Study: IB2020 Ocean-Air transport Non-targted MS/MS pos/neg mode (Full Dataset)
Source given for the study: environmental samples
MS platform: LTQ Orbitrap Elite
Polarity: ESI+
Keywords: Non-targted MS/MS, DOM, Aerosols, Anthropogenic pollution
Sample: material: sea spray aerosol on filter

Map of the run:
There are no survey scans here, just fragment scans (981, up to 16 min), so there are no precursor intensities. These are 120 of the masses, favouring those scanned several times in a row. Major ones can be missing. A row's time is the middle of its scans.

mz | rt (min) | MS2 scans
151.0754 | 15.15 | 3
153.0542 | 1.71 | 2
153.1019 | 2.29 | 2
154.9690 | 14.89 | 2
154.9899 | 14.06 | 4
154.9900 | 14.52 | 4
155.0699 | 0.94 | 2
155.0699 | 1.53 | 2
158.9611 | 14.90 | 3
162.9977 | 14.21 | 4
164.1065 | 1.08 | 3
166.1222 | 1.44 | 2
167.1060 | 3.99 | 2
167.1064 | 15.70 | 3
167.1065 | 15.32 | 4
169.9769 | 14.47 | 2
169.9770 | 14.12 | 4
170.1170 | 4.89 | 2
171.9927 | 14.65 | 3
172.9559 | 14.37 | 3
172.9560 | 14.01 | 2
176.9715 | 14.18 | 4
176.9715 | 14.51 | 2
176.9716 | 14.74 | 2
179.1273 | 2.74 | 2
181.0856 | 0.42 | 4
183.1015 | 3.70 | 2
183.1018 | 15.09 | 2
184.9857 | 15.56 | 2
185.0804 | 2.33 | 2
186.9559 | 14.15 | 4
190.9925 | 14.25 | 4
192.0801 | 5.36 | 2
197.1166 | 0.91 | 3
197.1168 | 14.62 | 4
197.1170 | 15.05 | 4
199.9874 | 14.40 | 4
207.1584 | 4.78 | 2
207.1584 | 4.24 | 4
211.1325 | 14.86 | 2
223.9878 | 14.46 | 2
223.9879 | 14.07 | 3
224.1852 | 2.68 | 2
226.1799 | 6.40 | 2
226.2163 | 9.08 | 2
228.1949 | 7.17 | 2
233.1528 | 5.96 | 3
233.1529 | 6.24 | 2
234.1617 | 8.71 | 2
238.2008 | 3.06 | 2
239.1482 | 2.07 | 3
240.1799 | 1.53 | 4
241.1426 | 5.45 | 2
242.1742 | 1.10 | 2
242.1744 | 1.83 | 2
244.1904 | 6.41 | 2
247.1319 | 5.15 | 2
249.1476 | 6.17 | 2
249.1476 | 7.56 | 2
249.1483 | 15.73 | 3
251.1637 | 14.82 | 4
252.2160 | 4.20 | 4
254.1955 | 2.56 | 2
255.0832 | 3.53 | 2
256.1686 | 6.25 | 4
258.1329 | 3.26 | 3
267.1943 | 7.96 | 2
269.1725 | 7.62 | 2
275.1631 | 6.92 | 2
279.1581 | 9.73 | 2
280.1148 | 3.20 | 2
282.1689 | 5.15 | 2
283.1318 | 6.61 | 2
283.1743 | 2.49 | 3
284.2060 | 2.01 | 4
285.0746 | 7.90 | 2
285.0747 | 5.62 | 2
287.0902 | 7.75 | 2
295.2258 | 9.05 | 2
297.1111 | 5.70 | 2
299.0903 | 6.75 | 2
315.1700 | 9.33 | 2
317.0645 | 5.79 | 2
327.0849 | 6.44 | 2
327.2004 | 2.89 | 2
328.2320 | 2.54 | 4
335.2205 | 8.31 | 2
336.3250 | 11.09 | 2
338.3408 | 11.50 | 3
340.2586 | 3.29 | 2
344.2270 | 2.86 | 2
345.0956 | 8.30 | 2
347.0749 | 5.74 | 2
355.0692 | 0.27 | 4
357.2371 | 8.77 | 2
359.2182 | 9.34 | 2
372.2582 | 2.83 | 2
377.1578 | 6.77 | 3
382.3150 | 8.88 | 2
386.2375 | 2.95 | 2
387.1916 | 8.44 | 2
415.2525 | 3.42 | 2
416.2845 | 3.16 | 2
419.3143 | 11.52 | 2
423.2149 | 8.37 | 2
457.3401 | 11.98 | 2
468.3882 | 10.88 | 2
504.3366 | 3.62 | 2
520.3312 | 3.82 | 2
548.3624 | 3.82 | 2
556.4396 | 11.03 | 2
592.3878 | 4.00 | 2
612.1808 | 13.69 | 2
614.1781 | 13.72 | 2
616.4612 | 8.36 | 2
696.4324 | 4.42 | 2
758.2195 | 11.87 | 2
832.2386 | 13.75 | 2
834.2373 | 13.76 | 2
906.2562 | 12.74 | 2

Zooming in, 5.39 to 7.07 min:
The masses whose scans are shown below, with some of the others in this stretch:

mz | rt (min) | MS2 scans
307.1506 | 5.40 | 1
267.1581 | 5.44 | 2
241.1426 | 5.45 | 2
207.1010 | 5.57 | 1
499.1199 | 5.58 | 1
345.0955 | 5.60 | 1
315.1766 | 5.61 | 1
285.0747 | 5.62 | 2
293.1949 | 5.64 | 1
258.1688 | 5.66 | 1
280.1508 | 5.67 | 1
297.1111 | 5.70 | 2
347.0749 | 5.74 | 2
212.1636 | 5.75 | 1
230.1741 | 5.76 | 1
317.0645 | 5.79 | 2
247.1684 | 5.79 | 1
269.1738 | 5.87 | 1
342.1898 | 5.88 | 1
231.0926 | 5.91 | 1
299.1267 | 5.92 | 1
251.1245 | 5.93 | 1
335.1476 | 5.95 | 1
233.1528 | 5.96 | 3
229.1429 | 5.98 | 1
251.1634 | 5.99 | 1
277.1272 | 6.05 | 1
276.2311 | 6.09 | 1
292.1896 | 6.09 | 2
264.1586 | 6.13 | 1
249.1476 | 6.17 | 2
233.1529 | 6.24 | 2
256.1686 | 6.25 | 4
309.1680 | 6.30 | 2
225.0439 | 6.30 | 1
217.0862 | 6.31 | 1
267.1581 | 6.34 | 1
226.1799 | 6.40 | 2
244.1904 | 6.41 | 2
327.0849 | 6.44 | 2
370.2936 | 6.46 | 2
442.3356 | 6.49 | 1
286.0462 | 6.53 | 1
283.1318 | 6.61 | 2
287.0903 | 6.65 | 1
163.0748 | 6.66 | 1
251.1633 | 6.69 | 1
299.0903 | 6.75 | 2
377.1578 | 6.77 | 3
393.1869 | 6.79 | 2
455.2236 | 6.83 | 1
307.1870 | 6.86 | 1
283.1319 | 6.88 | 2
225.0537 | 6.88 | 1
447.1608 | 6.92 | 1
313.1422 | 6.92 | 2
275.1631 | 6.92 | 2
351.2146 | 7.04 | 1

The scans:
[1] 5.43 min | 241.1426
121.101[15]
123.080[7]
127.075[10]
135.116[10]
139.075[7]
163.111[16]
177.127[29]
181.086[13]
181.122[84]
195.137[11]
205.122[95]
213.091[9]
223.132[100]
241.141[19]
Ion C13H21O4+, likely [M+H]+ of C13H20O4; structure open. Confidence 0.79.
Peak formulas, by exact mass: 121.101 C9H13+; 123.080 C8H11O+; 127.075 C7H11O2+; 135.116 C10H15+; 139.075 C8H11O2+; 163.111 C11H15O+ (loss of C2H6O3); 177.127 C12H17O+ (loss of CH2O2 + H2O); 181.086 C10H13O3+ (loss of C3H8O); 181.122 C11H17O2+ (loss of C2H4O2); 195.137 C12H19O2+ (loss of CH2O2); 205.122 C13H17O2+ (loss of 2 H2O); 223.132 C13H19O3+ (loss of H2O); 241.141 C13H21O4+ (precursor)

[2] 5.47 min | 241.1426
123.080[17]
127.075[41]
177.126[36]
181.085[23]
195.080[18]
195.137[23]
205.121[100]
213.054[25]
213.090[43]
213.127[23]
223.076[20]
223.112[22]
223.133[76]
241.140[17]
Ion C13H21O4+, likely [M+H]+ of C13H20O4; structure open. Confidence 0.78.
Peak formulas, by exact mass: 123.080 C8H11O+; 127.075 C7H11O2+; 177.126 C12H17O+ (loss of CH2O2 + H2O); 181.085 C10H13O3+ (loss of C3H8O); 195.137 C12H19O2+ (loss of CH2O2); 205.121 C13H17O2+ (loss of 2 H2O); 223.133 C13H19O3+ (loss of H2O); 241.140 C13H21O4+ (precursor)

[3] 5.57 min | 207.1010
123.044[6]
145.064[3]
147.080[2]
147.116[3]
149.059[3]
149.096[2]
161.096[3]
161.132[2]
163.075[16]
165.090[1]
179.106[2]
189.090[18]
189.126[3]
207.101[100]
Ion formula C12H15O3+; adduct and structure open. Confidence 0.98.
Peak formulas, by exact mass: 123.044 C7H7O2+ (loss of C5H8O); 145.064 C10H9O+ (loss of C2H6O2); 147.080 C10H11O+ (loss of C2H4O2); 149.059 C9H9O2+ (loss of C3H6O); 149.096 C10H13O+ (loss of C2H2O2); 161.096 C11H13O+ (loss of CH2O2); 163.075 C10H11O2+ (loss of C2H4O); 165.090 C10H13O2+ (loss of C2H2O); 179.106 C11H15O2+ (loss of CO); 189.090 C12H13O2+ (loss of H2O); 207.101 C12H15O3+ (precursor)

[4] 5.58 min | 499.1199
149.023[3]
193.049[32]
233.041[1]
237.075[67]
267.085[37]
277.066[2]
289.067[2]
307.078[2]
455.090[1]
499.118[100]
Ion C23H24NaO11+, likely [M+Na]+ of C23H24O11; structure open. Confidence 0.99.
Ranked candidates for C23H24O11 [M+Na]+: 7% O=C(OCCO)c1ccc(C(=O)OCCOC(=O)c2ccc(C(=O)OCC(O)CO)cc2)cc1 (in silico); 7% O=C(OCCO)c1ccccc1C(=O)OCCOC(=O)c1ccccc1C(=O)OCC(O)CO (in silico); 86% other
Peak formulas, by exact mass: 149.023 C8H5O3+; 193.049 C10H9O4+; 237.075 C12H13O5+; 267.085 C13H15O6+; 499.118 C23H24NaO11+ (precursor)

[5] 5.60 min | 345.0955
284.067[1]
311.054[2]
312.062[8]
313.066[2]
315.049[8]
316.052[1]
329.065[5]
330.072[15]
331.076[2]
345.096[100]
santin, COc1ccc(-c2oc3cc(O)c(OC)c(O)c3c(=O)c2OC)cc1 or a close isomer (C18H16O7, [M+H]+). Confidence 0.97. Class: Flavonoids.
Ranked candidates for C18H16O7 [M+H]+: 43% santin, COc1ccc(-c2oc3cc(O)c(OC)c(O)c3c(=O)c2OC)cc1; 57% other
Peak formulas, by exact mass: 311.054 C17H11O6+; 312.062 C17H12O6+•; 315.049 C16H11O7+ (loss of C2H6); 329.065 C17H13O7+ (loss of CH4); 330.072 C17H14O7+•; 345.096 C18H17O7+ (precursor)

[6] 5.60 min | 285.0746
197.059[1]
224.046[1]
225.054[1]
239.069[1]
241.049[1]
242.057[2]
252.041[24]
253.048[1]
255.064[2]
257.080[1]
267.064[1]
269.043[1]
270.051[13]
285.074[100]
Ion C16H13O5+, likely [M+H]+ of C16H12O5; structure open. Confidence 0.94.
Peak formulas, by exact mass: 225.054 C14H9O3+ (loss of C2H4O2); 239.069 C15H11O3+ (loss of CH2O2); 252.041 C15H8O4+•; 253.048 C15H9O4+ (loss of CH4O); 255.064 C15H11O4+ (loss of CH2O); 270.051 C15H10O5+•; 285.074 C16H13O5+ (precursor)

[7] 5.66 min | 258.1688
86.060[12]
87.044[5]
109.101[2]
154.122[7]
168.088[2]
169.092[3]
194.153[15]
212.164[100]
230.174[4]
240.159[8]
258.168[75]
Ion formula C13H24NO4+; adduct and structure open. Confidence 1.00. Class: Carboxylic acids and derivatives.
Peak formulas, by exact mass: 86.060 C4H8NO+; 87.044 C4H7O2+; 154.122 C9H16NO+; 194.153 C12H20NO+ (loss of CH2O2 + H2O); 212.164 C12H22NO2+ (loss of CH2O2); 230.174 C12H24NO3+ (loss of CO); 240.159 C13H22NO3+ (loss of H2O); 258.168 C13H24NO4+ (precursor)

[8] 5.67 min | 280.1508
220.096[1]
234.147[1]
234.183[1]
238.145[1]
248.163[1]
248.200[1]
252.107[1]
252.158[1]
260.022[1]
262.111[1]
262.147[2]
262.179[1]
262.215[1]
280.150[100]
Best ion formula, uncertain: C13H23NNaO4+. Another ion of the same compound would help confirm this.

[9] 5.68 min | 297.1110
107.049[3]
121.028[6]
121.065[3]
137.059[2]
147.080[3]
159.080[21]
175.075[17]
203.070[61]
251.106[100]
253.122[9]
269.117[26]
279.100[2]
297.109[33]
Ion formula C18H17O4+; adduct and structure open. Confidence 1.00.
Peak formulas, by exact mass: 121.028 C7H5O2+; 159.080 C11H11O+; 175.075 C11H11O2+; 203.070 C12H11O3+ (loss of C6H6O); 251.106 C17H15O2+ (loss of CH2O2); 253.122 C17H17O2+ (loss of CO2); 269.117 C17H17O3+ (loss of CO); 297.109 C18H17O4+ (precursor)

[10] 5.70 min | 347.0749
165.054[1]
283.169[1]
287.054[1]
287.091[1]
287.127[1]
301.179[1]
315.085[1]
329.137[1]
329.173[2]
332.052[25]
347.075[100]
Ion C17H15O8+, likely [M+H]+ of C17H14O8; structure open. Confidence 0.98. Class: Flavonoids.
Ranked candidates for C17H14O8 [M+H]+: 14% Axillarin, COc1c(O)cc2oc(-c3ccc(O)c(O)c3)c(OC)c(=O)c2c1O; 5% 3',4',5,7-Tetrahydroxy-3,8-dimethoxyflavone, COc1c(-c2ccc(O)c(O)c2)oc2c(OC)c(O)cc(O)c2c1=O; 81% other
Peak formulas, by exact mass: 332.052 C16H12O8+•; 347.075 C17H15O8+ (precursor)

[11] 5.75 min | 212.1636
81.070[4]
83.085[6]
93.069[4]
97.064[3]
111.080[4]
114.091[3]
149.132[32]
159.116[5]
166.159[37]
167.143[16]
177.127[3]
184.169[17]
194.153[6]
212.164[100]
Ion formula C12H22NO2+; adduct and structure open. Confidence 1.00.
Peak formulas, by exact mass: 81.070 C6H9+; 83.085 C6H11+; 93.069 C7H9+; 97.064 C6H9O+; 111.080 C7H11O+; 114.091 C6H12NO+ (loss of C6H10O); 149.132 C11H17+ (loss of CH5NO2); 159.116 C12H15+ (loss of 2 H2O + NH3); 166.159 C11H20N+ (loss of CH2O2); 167.143 C11H19O+ (loss of CH3NO); 177.127 C12H17O+ (loss of H2O + NH3); 184.169 C11H22NO+ (loss of CO); 194.153 C12H20NO+ (loss of H2O); 212.164 C12H22NO2+ (precursor)

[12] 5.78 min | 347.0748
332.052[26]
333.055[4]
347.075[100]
Best ion formula, uncertain: C17H15O8+. Confidence 0.83. Class: Flavonoids.
Peak formulas, by exact mass: 332.052 C16H12O8+•; 347.075 C17H15O8+ (precursor)

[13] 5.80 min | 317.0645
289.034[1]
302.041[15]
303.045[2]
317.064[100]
Ion formula C16H13O7+; adduct and structure open. Confidence 1.00.
Peak formulas, by exact mass: 289.034 C14H9O7+ (loss of C2H4); 302.041 C15H10O7+•; 317.064 C16H13O7+ (precursor)

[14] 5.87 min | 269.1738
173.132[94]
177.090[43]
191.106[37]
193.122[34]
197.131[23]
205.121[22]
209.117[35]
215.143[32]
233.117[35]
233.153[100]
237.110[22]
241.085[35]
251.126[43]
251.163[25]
Ion C15H25O4+, likely [M+H]+ of C15H24O4; structure open. Confidence 0.95.
Peak formulas, by exact mass: 173.132 C13H17+; 191.106 C12H15O2+; 193.122 C12H17O2+ (loss of C3H8O2); 197.131 C15H17+; 205.121 C13H17O2+; 209.117 C12H17O3+ (loss of C3H8O); 215.143 C15H19O+ (loss of 3 H2O); 233.153 C15H21O2+ (loss of 2 H2O); 251.163 C15H23O3+ (loss of H2O)

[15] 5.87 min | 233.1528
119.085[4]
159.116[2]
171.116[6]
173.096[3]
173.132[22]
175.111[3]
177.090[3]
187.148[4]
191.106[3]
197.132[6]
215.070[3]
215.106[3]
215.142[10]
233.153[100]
Ion formula C15H21O2+; adduct and structure open. Confidence 1.00.
Peak formulas, by exact mass: 119.085 C9H11+; 159.116 C12H15+ (loss of C3H6O2); 171.116 C13H15+ (loss of C2H6O2); 173.096 C12H13O+ (loss of C3H8O); 173.132 C13H17+ (loss of C2H4O2); 175.111 C12H15O+ (loss of C3H6O); 177.090 C11H13O2+ (loss of C4H8); 187.148 C14H19+ (loss of CH2O2); 191.106 C12H15O2+ (loss of C3H6); 197.132 C15H17+ (loss of 2 H2O); 215.142 C15H19O+ (loss of H2O); 233.153 C15H21O2+ (precursor)

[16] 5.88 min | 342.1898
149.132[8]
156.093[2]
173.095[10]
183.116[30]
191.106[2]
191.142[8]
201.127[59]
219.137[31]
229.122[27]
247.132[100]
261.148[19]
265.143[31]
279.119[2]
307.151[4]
Ion C17H28NO6+, likely [M+NH4]+ of C17H24O6; structure open. Confidence 0.99. Class: Prenol lipids.
Peak formulas, by exact mass: 149.132 C11H17+; 173.095 C12H13O+; 183.116 C14H15+; 191.142 C13H19O+; 201.127 C14H17O+; 219.137 C14H19O2+; 229.122 C15H17O2+; 247.132 C15H19O3+; 261.148 C16H21O3+; 265.143 C15H21O4+ (loss of C2H7NO2)

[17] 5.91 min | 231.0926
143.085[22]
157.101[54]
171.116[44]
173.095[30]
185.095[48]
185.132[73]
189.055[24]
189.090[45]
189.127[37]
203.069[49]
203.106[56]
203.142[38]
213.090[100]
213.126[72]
Low-mass fragments fit 171.116 C13H15+, 157.101 C12H13+, 143.085 C11H11+.

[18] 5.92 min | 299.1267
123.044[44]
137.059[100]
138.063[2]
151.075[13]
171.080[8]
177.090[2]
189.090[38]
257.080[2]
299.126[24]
Ion C18H19O4+, likely [M+H]+ of C18H18O4; structure open. Confidence 0.72.
Peak formulas, by exact mass: 123.044 C7H7O2+; 137.059 C8H9O2+; 151.075 C9H11O2+; 171.080 C12H11O+; 189.090 C12H13O2+; 299.126 C18H19O4+ (precursor)

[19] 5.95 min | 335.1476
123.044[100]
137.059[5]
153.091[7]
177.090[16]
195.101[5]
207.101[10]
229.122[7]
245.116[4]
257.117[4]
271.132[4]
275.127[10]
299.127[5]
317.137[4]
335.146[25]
Ion C18H23O6+, likely [M+H]+ of C18H22O6; structure open. Confidence 0.75.
Peak formulas, by exact mass: 123.044 C7H7O2+; 137.059 C8H9O2+; 153.091 C9H13O2+; 177.090 C11H13O2+; 195.101 C11H15O3+; 207.101 C12H15O3+; 229.122 C15H17O2+; 245.116 C15H17O3+ (loss of C3H6O3); 271.132 C17H19O3+ (loss of CH2O2 + H2O); 275.127 C16H19O4+ (loss of C2H4O2); 299.127 C18H19O4+ (loss of 2 H2O); 335.146 C18H23O6+ (precursor)

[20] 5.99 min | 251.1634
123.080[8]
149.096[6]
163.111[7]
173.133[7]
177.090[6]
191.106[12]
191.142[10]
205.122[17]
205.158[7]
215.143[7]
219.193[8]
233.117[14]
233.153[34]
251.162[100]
Mass differences fit H2O to 233.153, CH2O2 to 205.158, C2H6O to 205.122, C2H4O2 to 191.142. Low-mass fragments fit 163.111 C11H15O+, 149.096 C10H13O+, 123.080 C8H11O+.

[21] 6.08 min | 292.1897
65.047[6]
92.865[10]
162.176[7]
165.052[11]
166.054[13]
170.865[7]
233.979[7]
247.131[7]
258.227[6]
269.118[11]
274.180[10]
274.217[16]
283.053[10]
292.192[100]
Best ion formula, uncertain: C17H26NO3+.

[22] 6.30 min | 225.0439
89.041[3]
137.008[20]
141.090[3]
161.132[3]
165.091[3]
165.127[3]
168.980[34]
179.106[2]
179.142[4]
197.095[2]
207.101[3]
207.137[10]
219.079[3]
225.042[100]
No annotation.

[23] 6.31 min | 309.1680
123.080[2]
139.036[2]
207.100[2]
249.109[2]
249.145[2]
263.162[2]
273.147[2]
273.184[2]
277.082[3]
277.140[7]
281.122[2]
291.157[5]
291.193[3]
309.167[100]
Best ion formula, uncertain: C17H25O5+. A better scan would help confirm this.

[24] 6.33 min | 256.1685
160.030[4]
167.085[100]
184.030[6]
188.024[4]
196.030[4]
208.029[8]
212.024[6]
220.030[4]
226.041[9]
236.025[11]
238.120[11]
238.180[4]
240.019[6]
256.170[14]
Ion formula C17H22NO+; adduct and structure open. Confidence 0.98. Class: Benzene and substituted derivatives. A better scan would help confirm this.
Peak formulas, by exact mass: 167.085 C13H11+ (loss of C4H11NO); 256.170 C17H22NO+ (precursor)

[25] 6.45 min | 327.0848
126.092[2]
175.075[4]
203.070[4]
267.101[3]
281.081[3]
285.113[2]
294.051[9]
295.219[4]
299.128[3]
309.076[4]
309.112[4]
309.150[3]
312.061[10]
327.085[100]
Ion formula C18H15O6+; adduct and structure open.

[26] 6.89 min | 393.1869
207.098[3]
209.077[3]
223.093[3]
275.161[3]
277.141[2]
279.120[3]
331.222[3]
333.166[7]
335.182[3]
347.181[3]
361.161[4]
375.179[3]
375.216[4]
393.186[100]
Best ion formula, uncertain: C19H30NaO7+. Confidence 0.79.
Peak formulas, by exact mass: 207.098 C10H16NaO3+; 223.093 C10H16NaO4+; 275.161 C15H24NaO3+; 277.141 C14H22NaO4+; 279.120 C13H20NaO5+; 333.166 C17H26NaO5+ (loss of C2H4O2); 335.182 C17H28NaO5+ (loss of C2H2O2); 347.181 C18H28NaO5+ (loss of CH2O2); 361.161 C18H26NaO6+ (loss of CH4O); 393.186 C19H30NaO7+ (precursor)

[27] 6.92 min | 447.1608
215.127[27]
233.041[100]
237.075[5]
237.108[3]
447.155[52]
Tentative formulas, best first: C21H28NaO9+ 0.28.

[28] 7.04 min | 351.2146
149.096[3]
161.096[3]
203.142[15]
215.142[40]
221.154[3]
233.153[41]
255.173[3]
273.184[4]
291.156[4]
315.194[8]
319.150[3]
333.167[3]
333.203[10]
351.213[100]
Tentative formulas, best first: C20H31O5+ 0.85. If C20H31O5+: fragments: 315.194 C20H27O3+, 273.184 C18H25O2+, 255.173 C18H23O+, 233.153 C15H21O2+, 221.154 C14H21O2+, 215.142 C15H19O+, 203.142 C14H19O+, 161.096 C11H13O+, 149.096 C10H13O+. Mass differences fit H2O to 333.203, 2 H2O to 315.194.

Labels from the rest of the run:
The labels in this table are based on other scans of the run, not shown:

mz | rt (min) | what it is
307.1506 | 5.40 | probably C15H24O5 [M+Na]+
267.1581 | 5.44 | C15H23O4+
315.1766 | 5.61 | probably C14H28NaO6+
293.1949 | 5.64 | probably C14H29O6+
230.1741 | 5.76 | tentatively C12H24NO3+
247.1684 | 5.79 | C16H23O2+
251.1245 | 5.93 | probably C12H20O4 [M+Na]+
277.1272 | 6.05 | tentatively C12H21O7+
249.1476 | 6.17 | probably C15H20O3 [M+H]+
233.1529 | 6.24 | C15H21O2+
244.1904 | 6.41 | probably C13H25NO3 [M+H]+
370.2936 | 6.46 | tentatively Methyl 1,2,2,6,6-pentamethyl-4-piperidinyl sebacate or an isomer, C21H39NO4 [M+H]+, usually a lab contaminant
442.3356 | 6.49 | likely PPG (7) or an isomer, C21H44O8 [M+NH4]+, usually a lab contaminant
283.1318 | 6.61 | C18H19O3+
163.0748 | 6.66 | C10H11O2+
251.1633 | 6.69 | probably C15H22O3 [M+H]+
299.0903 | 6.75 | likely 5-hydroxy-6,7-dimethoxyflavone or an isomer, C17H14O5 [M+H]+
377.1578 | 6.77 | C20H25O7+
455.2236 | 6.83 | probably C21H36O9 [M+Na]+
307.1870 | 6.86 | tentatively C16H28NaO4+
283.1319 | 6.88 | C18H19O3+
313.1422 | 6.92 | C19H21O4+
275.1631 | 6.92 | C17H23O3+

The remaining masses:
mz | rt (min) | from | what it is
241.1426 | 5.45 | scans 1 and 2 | probably C13H20O4 [M+H]+
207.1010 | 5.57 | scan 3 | C12H15O3+
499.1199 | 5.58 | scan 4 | probably C23H24O11 [M+Na]+
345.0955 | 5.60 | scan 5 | santin or an isomer, C18H16O7 [M+H]+
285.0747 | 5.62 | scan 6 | probably C16H12O5 [M+H]+
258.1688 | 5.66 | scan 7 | C13H24NO4+
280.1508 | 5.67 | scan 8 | tentatively C13H23NNaO4+
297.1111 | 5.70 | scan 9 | C18H17O4+
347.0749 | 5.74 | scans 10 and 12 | probably C17H14O8 [M+H]+
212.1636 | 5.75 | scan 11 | C12H22NO2+
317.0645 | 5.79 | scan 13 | C16H13O7+
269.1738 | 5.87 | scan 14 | probably C15H24O4 [M+H]+
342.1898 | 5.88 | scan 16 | probably C17H24O6 [M+NH4]+
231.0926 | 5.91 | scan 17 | unknown
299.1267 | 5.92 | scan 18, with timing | probably [M+H-2H2O]+ of the molecule that gives 335.1476 (C18H22O6)
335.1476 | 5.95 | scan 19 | probably C18H22O6 [M+H]+
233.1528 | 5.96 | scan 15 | C15H21O2+
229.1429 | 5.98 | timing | probably [M+H]+ of the molecule that gives 251.1245 (C12H20O4)
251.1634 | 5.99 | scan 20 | unknown
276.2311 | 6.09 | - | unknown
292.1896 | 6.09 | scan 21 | tentatively C17H26NO3+
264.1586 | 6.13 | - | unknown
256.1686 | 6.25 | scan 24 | probably C17H22NO+
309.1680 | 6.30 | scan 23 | tentatively C17H25O5+
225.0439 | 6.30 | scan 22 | unknown
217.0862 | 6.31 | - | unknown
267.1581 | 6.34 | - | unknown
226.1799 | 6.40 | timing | probably [M+H-H2O]+ of the molecule that gives 244.1904 (C13H25NO3)
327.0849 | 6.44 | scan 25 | probably C18H15O6+
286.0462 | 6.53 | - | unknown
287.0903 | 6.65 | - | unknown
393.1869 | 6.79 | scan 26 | tentatively C19H30NaO7+
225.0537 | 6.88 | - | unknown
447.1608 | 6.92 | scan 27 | unknown
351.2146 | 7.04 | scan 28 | unknown

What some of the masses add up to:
- At 5.93 min, 2 masses probably come from one molecule, C12H20O4: 251.1245 [M+Na]+ and 229.1429 [M+H]+.
- At 5.95 min, 2 masses probably come from one molecule, C18H22O6: 335.1476 [M+H]+ and 299.1267 [M+H-2H2O]+.
- At 6.41 min, 2 masses probably come from one molecule, C13H25NO3: 244.1904 [M+H]+ and 226.1799 [M+H-H2O]+.